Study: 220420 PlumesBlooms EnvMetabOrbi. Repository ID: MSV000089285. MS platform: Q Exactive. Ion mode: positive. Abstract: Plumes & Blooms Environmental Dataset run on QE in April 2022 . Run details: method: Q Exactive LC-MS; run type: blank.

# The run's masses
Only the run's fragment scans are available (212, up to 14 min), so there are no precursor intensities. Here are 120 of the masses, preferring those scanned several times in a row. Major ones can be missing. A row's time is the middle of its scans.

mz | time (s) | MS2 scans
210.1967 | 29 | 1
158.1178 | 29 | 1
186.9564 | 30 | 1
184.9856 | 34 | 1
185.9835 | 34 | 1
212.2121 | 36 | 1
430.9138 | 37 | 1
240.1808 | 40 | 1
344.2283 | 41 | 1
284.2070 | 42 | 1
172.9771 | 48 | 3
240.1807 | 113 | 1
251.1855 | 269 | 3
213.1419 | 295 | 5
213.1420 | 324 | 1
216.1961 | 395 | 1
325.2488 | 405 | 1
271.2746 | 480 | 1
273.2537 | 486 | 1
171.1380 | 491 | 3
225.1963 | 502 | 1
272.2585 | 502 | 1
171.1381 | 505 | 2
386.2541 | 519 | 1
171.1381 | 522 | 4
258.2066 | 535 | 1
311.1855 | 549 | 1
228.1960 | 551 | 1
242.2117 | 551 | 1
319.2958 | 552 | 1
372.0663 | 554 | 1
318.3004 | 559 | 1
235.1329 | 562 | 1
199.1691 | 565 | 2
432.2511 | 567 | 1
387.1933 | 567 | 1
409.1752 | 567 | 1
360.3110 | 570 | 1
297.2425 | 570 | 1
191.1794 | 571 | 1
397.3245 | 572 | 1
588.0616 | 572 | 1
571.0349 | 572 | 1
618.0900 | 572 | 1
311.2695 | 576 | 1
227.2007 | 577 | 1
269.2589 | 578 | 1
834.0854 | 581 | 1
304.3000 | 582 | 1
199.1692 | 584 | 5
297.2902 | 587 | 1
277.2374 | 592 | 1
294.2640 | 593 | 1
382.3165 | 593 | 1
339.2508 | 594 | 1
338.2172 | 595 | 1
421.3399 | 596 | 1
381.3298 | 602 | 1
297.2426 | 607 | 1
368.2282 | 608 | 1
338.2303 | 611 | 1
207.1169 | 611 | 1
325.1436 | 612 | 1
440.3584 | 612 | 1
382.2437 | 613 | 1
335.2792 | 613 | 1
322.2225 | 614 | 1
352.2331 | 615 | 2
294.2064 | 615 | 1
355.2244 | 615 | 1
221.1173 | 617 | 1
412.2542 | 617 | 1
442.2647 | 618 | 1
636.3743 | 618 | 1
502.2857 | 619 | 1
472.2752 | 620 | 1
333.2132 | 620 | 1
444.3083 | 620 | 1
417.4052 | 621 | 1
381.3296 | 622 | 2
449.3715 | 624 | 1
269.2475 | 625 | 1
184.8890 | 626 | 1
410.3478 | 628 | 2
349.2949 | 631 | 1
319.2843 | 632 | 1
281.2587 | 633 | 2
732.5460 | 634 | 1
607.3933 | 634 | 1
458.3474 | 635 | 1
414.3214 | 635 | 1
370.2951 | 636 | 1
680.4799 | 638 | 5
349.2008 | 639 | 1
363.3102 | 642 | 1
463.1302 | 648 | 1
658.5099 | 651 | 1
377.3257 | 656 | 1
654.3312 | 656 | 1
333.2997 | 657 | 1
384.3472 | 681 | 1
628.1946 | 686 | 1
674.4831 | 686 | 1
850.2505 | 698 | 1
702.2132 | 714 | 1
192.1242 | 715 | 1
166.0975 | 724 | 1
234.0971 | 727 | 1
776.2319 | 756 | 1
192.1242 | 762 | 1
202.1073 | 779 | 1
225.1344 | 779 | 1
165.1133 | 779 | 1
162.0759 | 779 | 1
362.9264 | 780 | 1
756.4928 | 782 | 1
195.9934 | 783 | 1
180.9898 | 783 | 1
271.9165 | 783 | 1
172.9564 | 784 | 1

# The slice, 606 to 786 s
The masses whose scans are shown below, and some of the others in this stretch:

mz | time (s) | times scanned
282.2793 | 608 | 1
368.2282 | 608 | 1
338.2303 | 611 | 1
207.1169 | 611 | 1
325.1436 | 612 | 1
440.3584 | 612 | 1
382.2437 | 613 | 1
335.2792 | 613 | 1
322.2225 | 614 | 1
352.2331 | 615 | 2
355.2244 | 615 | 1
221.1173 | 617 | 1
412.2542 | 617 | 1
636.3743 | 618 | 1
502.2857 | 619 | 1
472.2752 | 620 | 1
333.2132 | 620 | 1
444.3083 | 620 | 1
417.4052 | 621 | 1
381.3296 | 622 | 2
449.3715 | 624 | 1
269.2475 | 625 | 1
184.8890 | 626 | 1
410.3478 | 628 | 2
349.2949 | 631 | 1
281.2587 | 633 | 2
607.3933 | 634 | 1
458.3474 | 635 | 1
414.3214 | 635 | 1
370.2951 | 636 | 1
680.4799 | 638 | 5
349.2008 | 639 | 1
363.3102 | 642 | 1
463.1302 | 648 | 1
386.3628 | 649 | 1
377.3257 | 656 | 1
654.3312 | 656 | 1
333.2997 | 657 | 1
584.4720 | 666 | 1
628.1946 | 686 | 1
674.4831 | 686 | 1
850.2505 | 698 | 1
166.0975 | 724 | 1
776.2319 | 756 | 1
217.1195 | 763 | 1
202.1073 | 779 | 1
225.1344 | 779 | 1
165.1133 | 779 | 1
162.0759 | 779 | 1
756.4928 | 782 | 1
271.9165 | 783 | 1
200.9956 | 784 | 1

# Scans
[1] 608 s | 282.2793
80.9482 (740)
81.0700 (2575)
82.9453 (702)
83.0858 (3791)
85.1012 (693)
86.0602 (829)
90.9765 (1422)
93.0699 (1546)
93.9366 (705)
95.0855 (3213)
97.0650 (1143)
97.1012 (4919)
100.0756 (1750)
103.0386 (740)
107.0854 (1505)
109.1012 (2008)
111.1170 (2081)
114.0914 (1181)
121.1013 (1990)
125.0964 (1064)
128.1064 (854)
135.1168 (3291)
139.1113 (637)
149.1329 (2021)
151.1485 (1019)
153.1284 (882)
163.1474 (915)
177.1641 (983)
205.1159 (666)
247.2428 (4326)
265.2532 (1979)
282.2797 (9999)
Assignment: Tentatively the lipid FA 18:1 amide (C18H35NO, [M+H]+). Estimated probability 0.51.
Assigned peaks:
  282.2797 = precursor
  265.2532 = C18H33O+ loss of NH3
  247.2428 = C18H31+ loss of H2O + NH3
  153.1284 = C10H17O+
  151.1485 = C11H19+
  149.1329 = C11H17+
  139.1113 = C9H15O+
  135.1168 = C10H15+
  128.1064 = C7H14NO+
  125.0964 = C8H13O+
  121.1013 = C9H13+
  114.0914 = C6H12NO+
  111.1170 = C8H15+
  109.1012 = C8H13+
  107.0854 = C8H11+
  100.0756 = C5H10NO+
  97.1012 = C7H13+
  97.0650 = C6H9O+
  95.0855 = C7H11+
  93.0699 = C7H9+
  86.0602 = C4H8NO+
  85.1012 = C6H13+
  83.0858 = C6H11+
  81.0700 = C6H9+

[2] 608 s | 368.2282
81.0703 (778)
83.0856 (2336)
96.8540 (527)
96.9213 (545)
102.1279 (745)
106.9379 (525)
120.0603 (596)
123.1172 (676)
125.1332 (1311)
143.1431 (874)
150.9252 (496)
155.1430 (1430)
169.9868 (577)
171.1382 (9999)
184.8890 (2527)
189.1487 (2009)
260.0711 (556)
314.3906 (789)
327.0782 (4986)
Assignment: Likely formula C16H30O8 ([M+NH4]+, ion C16H34NO8+). Estimated probability 0.90.
Assigned peaks:
  189.1487 = C10H21O3+
  171.1382 = C10H19O2+
  155.1430 = C10H19O+
  143.1431 = C9H19O+
  125.1332 = C9H17+
  123.1172 = C9H15+
  83.0856 = C6H11+
  81.0703 = C6H9+

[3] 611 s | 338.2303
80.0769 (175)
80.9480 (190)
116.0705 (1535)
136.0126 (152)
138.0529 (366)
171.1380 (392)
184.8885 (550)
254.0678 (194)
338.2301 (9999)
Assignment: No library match. Formula: undetermined. Fragments with one fitting formula: 171.1380 C10H19O2+, 116.0705 C5H10NO2+.

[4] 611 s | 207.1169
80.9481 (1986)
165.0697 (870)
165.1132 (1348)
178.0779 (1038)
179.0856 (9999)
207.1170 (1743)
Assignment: Composition C16H15+; not identified further. Estimated probability 0.99.
Assigned peaks:
  207.1170 = precursor
  179.0856 = C14H11+ loss of C2H4
  178.0779 = C14H10+•
  165.0697 = C13H9+ loss of C3H6

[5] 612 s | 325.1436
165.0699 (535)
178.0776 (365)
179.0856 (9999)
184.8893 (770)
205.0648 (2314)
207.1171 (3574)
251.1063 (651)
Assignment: Likely formula C20H20O4 ([M+H]+, ion C20H21O4+). Estimated probability 0.95.
Assigned peaks:
  251.1063 = C17H15O2+ loss of C3H6O2
  207.1171 = C16H15+
  205.0648 = C15H9O+
  179.0856 = C14H11+
  165.0699 = C13H9+

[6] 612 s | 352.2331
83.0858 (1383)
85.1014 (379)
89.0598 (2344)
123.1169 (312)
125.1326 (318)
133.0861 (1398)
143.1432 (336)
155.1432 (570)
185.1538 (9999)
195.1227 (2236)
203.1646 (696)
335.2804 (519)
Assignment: Likely formula C16H30O7 ([M+NH4]+, ion C16H34NO7+). Estimated probability 0.96.
Assigned peaks:
  203.1646 = C11H23O3+
  195.1227 = C8H19O5+
  185.1538 = C11H21O2+
  155.1432 = C10H19O+
  133.0861 = C6H13O3+
  89.0598 = C4H9O2+
  83.0858 = C6H11+

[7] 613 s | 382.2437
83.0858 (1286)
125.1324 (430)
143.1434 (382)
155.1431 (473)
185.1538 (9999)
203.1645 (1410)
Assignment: Likely formula C17H32O8 ([M+NH4]+, ion C17H36NO8+). Estimated probability 0.91. Likely class: Fatty Acyls.
Assigned peaks:
  203.1645 = C11H23O3+
  185.1538 = C11H21O2+
  155.1431 = C10H19O+
  125.1324 = C9H17+
  83.0858 = C6H11+

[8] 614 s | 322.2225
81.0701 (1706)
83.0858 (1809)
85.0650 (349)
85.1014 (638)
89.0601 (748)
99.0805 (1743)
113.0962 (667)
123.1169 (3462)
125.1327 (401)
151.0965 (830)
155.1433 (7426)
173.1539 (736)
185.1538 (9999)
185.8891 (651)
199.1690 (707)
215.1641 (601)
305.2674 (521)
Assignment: Likely formula C15H28O6 ([M+NH4]+, ion C15H32NO6+). Estimated probability 0.97.
Chance of each structure for C15H28O6 [M+NH4]+:
  9-(acetyloxymethoxy)nonoxymethyl acetate, CC(=O)OCOCCCCCCCCCOCOC(C)=O, p=16%
  other, p=84%
Assigned peaks:
  215.1641 = C12H23O3+
  199.1690 = C12H23O2+
  185.1538 = C11H21O2+
  173.1539 = C10H21O2+
  155.1433 = C10H19O+
  151.0965 = C6H15O4+
  125.1327 = C9H17+
  123.1169 = C9H15+
  113.0962 = C7H13O+
  99.0805 = C6H11O+
  89.0601 = C4H9O2+
  85.1014 = C6H13+
  83.0858 = C6H11+
  81.0701 = C6H9+

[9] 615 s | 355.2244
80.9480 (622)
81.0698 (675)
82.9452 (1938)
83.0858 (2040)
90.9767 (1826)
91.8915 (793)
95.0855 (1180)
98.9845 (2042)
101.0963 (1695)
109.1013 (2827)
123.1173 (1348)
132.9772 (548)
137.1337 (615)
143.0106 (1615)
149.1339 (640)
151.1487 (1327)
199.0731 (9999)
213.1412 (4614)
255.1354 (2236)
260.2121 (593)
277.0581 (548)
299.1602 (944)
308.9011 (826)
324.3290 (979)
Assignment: Tentative composition C23H31O3+. Much of the strong signal is not assigned to this ion.

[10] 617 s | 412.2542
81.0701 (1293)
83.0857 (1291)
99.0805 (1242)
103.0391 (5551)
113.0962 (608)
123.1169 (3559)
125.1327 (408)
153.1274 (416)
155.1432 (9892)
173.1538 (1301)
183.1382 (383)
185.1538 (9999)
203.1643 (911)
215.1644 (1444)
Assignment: Likely formula C18H34O9 ([M+NH4]+, ion C18H38NO9+). Estimated probability 0.96.
Assigned peaks:
  215.1644 = C12H23O3+
  203.1643 = C11H23O3+
  185.1538 = C11H21O2+
  173.1538 = C10H21O2+
  155.1432 = C10H19O+
  153.1274 = C10H17O+
  125.1327 = C9H17+
  123.1169 = C9H15+
  113.0962 = C7H13O+
  103.0391 = C4H7O3+
  99.0805 = C6H11O+
  83.0857 = C6H11+
  81.0701 = C6H9+

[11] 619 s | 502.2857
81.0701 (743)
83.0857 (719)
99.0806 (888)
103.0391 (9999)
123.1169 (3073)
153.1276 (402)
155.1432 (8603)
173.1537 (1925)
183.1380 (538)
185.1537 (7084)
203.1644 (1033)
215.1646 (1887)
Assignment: Likely formula C21H40O12 ([M+NH4]+, ion C21H44NO12+). Estimated probability 0.89.
Assigned peaks:
  215.1646 = C12H23O3+
  203.1644 = C11H23O3+
  185.1537 = C11H21O2+
  183.1380 = C11H19O2+
  173.1537 = C10H21O2+
  155.1432 = C10H19O+
  153.1276 = C10H17O+
  123.1169 = C9H15+
  103.0391 = C4H7O3+
  99.0806 = C6H11O+
  83.0857 = C6H11+
  81.0701 = C6H9+

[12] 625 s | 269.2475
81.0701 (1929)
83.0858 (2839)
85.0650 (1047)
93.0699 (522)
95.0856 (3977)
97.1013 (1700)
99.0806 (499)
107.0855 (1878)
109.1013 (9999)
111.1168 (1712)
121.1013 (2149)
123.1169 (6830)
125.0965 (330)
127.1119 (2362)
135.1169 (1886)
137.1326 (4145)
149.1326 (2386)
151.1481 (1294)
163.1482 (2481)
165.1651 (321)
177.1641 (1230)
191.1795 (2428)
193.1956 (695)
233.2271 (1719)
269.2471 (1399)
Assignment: Likely formula C17H32O2 ([M+H]+, ion C17H33O2+). Estimated probability 0.83.
Assigned peaks:
  269.2471 = precursor
  233.2271 = C17H29+ loss of 2 H2O
  193.1956 = C14H25+ loss of C3H8O2
  191.1795 = C14H23+
  151.1481 = C11H19+
  137.1326 = C10H17+
  135.1169 = C10H15+
  127.1119 = C8H15O+
  123.1169 = C9H15+
  121.1013 = C9H13+
  111.1168 = C8H15+
  109.1013 = C8H13+
  107.0855 = C8H11+
  99.0806 = C6H11O+
  97.1013 = C7H13+
  95.0856 = C7H11+
  93.0699 = C7H9+
  85.0650 = C5H9O+
  83.0858 = C6H11+
  81.0701 = C6H9+

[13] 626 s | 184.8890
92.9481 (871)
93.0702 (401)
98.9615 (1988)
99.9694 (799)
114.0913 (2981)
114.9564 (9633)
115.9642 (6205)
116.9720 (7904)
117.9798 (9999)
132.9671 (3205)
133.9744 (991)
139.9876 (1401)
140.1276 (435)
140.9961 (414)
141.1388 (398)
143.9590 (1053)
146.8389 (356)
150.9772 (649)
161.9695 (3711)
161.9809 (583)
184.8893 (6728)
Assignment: Reads as inorganic or metal-containing ion. Estimated probability 0.80.

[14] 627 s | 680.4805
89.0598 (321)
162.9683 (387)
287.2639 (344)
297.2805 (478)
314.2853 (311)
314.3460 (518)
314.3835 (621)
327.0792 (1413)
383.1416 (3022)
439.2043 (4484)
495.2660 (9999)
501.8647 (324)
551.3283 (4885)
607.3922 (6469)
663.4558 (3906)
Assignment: Tris(2,4-di-tert-butylphenyl)phosphate, CC(C)(C)c1ccc(OP(=O)(Oc2ccc(C(C)(C)C)cc2C(C)(C)C)Oc2ccc(C(C)(C)C)cc2C(C)(C)C)c(C(C)(C)C)c1 or a close isomer (C42H63O4P, [M+NH4]+). Estimated probability 0.91. Likely class: Organic phosphoric acids and derivatives.
Chance of each structure for C42H63O4P [M+NH4]+:
  Tris(2,4-di-tert-butylphenyl)phosphate, CC(C)(C)c1ccc(OP(=O)(Oc2ccc(C(C)(C)C)cc2C(C)(C)C)Oc2ccc(C(C)(C)C)cc2C(C)(C)C)c(C(C)(C)C)c1, p=46%
  other, p=54%
Assigned peaks:
  663.4558 = C42H64O4P+ loss of NH3
  607.3922 = C38H56O4P+ loss of C4H11N
  551.3283 = C34H48O4P+
  495.2660 = C30H40O4P+
  439.2043 = C26H32O4P+
  383.1416 = C22H24O4P+
  327.0792 = C18H16O4P+

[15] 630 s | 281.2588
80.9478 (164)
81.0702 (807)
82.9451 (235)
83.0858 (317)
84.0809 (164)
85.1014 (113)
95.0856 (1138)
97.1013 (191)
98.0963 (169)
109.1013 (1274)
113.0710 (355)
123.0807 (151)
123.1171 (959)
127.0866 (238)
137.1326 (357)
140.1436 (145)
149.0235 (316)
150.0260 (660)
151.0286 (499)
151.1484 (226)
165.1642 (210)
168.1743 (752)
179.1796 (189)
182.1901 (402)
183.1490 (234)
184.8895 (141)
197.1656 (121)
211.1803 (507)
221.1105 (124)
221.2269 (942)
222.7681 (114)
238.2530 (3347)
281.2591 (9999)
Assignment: Likely formula C17H32N2O ([M+H]+, ion C17H33N2O+). Estimated probability 0.83.
Assigned peaks:
  281.2591 = precursor
  238.2530 = C16H32N+ loss of HNCO
  221.2269 = C16H29+ loss of CH4N2O
  211.1803 = C12H23N2O+ loss of C5H10
  183.1490 = C10H19N2O+ loss of C7H14
  182.1901 = C12H24N+ loss of C5H9NO
  179.1796 = C13H23+
  168.1743 = C11H22N+
  165.1642 = C12H21+
  151.1484 = C11H19+
  140.1436 = C9H18N+
  137.1326 = C10H17+
  127.0866 = C6H11N2O+
  123.1171 = C9H15+
  123.0807 = C8H11O+
  113.0710 = C5H9N2O+
  109.1013 = C8H13+
  98.0963 = C6H12N+
  97.1013 = C7H13+
  95.0856 = C7H11+
  84.0809 = C5H10N+
  83.0858 = C6H11+
  81.0702 = C6H9+

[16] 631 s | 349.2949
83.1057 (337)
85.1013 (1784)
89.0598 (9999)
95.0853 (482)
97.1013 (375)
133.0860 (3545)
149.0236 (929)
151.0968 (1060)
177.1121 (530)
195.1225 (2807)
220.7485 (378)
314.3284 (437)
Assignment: Likely formula C19H40O5 ([M+H]+, ion C19H41O5+). Estimated probability 0.98.
Assigned peaks:
  195.1225 = C8H19O5+
  151.0968 = C6H15O4+
  95.0853 = C7H11+
  85.1013 = C6H13+

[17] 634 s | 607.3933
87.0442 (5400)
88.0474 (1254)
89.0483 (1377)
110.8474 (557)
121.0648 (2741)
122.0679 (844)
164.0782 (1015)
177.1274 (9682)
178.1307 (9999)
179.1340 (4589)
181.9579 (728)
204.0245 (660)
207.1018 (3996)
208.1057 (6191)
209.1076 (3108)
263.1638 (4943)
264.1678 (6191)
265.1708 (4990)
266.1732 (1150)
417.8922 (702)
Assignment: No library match. Formula: undetermined. Fragments with one fitting formula: 121.0648 C8H9O+, 87.0442 C4H7O2+.

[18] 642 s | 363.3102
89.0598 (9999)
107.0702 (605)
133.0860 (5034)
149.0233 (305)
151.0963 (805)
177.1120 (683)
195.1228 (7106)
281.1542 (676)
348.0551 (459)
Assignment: Likely formula C20H42O5 ([M+H]+, ion C20H43O5+). Estimated probability 0.98. Likely class: Organooxygen compounds.
Assigned peaks:
  195.1228 = C8H19O5+
  151.0963 = C6H15O4+
  107.0702 = C4H11O3+

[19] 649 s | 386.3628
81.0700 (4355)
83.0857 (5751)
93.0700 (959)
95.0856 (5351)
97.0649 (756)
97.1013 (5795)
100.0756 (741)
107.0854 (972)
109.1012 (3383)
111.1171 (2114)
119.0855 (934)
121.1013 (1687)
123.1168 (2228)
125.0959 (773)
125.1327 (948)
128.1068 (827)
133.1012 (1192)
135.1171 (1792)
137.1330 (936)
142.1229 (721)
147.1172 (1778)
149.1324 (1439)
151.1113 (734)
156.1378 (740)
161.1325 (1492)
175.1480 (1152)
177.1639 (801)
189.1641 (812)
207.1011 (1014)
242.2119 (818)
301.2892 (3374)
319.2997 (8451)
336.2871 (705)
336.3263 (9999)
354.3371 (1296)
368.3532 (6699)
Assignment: Likely formula C23H47NO3 ([M+H]+, ion C23H48NO3+). Estimated probability 0.87. Likely class: Fatty Acyls.
Assigned peaks:
  368.3532 = C23H46NO2+ loss of H2O
  354.3371 = C22H44NO2+ loss of CH4O
  336.3263 = C22H42NO+
  319.2997 = C22H39O+
  301.2892 = C22H37+
  242.2119 = C14H28NO2+
  189.1641 = C14H21+
  177.1639 = C13H21+
  175.1480 = C13H19+
  161.1325 = C12H17+
  156.1378 = C9H18NO+
  151.1113 = C10H15O+
  149.1324 = C11H17+
  147.1172 = C11H15+
  142.1229 = C8H16NO+
  137.1330 = C10H17+
  135.1171 = C10H15+
  133.1012 = C10H13+
  128.1068 = C7H14NO+
  125.1327 = C9H17+
  125.0959 = C8H13O+
  123.1168 = C9H15+
  121.1013 = C9H13+
  119.0855 = C9H11+
  111.1171 = C8H15+
  109.1012 = C8H13+
  107.0854 = C8H11+
  100.0756 = C5H10NO+
  97.1013 = C7H13+
  97.0649 = C6H9O+
  95.0856 = C7H11+
  93.0700 = C7H9+
  83.0857 = C6H11+
  81.0700 = C6H9+

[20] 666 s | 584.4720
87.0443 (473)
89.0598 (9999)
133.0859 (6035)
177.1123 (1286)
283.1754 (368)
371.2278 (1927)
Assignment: [M+NH4]+ of C30H62O9; a weak lead is CCCCCCCCCCCCCCOCCOCCOCCOCCOCCOCCOCCOCCO or something close to it. Estimated probability 0.60. Likely class: Organooxygen compounds.
Assigned peaks:
  371.2278 = C16H35O9+
  177.1123 = C8H17O4+
  133.0859 = C6H13O3+
  89.0598 = C4H9O2+
  87.0443 = C4H7O2+

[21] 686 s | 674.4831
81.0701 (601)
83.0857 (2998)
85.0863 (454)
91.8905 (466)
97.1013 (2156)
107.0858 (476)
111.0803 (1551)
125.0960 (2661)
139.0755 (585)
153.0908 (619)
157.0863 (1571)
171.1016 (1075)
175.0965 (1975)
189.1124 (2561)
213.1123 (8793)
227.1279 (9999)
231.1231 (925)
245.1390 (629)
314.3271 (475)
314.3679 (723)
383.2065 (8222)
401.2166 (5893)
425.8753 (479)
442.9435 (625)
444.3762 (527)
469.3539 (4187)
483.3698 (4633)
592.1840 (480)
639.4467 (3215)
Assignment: Tentative composition C36H68NO10+.
Assigned peaks:
  639.4467 = C36H63O9+ loss of H2O + NH3
  483.3698 = C28H51O6+
  469.3539 = C27H49O6+
  401.2166 = C20H33O8+
  245.1390 = C12H21O5+
  231.1231 = C11H19O5+
  227.1279 = C12H19O4+
  213.1123 = C11H17O4+
  189.1124 = C9H17O4+
  175.0965 = C8H15O4+
  171.1016 = C9H15O3+
  157.0863 = C8H13O3+
  153.0908 = C9H13O2+
  139.0755 = C8H11O2+
  125.0960 = C8H13O+
  111.0803 = C7H11O+
  107.0858 = C8H11+
  97.1013 = C7H13+
  83.0857 = C6H11+
  81.0701 = C6H9+

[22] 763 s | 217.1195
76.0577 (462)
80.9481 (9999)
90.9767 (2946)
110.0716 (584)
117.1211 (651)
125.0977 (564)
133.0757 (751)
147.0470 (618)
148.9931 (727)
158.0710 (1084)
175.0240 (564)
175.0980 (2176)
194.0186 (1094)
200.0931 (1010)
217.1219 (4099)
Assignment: Tentative composition C10H13N6+. The call may need more than this one scan. Much of the strong signal is not assigned to this ion.

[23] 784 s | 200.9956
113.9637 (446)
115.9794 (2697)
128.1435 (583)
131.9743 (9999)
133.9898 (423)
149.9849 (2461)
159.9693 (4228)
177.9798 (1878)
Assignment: Reads as inorganic or metal-containing ion. Estimated probability 0.80.

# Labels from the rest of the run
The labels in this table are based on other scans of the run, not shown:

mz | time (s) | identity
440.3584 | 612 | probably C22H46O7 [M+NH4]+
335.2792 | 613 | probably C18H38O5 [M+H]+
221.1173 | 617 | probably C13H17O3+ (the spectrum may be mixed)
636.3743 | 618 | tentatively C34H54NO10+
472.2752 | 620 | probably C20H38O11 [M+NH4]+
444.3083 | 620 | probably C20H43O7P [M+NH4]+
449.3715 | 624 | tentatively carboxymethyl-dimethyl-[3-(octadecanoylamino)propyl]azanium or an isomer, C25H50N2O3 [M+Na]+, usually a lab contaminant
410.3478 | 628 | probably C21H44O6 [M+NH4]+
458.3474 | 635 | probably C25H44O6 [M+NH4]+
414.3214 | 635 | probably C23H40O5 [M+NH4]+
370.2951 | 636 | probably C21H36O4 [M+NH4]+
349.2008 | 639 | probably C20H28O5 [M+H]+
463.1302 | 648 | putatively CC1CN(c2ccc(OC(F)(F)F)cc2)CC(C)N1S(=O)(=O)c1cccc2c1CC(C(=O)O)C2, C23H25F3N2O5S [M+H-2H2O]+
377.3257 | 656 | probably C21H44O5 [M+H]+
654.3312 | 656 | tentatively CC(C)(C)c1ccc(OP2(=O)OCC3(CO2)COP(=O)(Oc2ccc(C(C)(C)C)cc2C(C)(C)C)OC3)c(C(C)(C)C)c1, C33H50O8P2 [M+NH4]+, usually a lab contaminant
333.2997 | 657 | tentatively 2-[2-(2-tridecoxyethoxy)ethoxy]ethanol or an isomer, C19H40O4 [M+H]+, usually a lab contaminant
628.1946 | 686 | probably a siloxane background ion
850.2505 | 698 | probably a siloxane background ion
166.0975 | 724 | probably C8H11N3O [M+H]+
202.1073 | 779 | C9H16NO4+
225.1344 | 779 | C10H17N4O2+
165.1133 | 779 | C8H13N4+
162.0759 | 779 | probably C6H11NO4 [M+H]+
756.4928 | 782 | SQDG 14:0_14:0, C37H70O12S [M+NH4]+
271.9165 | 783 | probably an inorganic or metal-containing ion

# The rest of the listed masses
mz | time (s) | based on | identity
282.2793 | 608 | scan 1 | tentatively FA 18:1 amide, C18H35NO [M+H]+, usually a lab contaminant
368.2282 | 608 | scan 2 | probably C16H30O8 [M+NH4]+
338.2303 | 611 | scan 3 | unlabelled
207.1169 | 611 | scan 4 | C16H15+
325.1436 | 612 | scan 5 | probably C20H20O4 [M+H]+
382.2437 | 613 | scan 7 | probably C17H32O8 [M+NH4]+
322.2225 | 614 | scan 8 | probably C15H28O6 [M+NH4]+
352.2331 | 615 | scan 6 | probably C16H30O7 [M+NH4]+
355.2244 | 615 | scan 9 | tentatively C23H31O3+ (the spectrum may be mixed)
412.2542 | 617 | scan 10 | probably C18H34O9 [M+NH4]+
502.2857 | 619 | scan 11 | probably C21H40O12 [M+NH4]+
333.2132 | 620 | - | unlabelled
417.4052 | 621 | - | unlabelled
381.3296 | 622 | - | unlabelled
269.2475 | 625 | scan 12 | probably C17H32O2 [M+H]+
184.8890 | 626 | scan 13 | probably an inorganic or metal-containing ion
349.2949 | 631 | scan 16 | probably C19H40O5 [M+H]+
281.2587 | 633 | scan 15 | probably C17H32N2O [M+H]+
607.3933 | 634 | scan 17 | unlabelled
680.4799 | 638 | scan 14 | Tris(2,4-di-tert-butylphenyl)phosphate or an isomer, C42H63O4P [M+NH4]+, usually a lab contaminant
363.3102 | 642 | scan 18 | probably C20H42O5 [M+H]+
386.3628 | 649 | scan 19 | probably C23H47NO3 [M+H]+
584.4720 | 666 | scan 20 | tentatively CCCCCCCCCCCCCCOCCOCCOCCOCCOCCOCCOCCOCCO or an isomer, C30H62O9 [M+NH4]+, usually a lab contaminant
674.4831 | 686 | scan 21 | tentatively C36H68NO10+
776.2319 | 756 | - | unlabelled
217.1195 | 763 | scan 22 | tentatively C10H13N6+ (the spectrum may be mixed)
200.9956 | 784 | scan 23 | probably an inorganic or metal-containing ion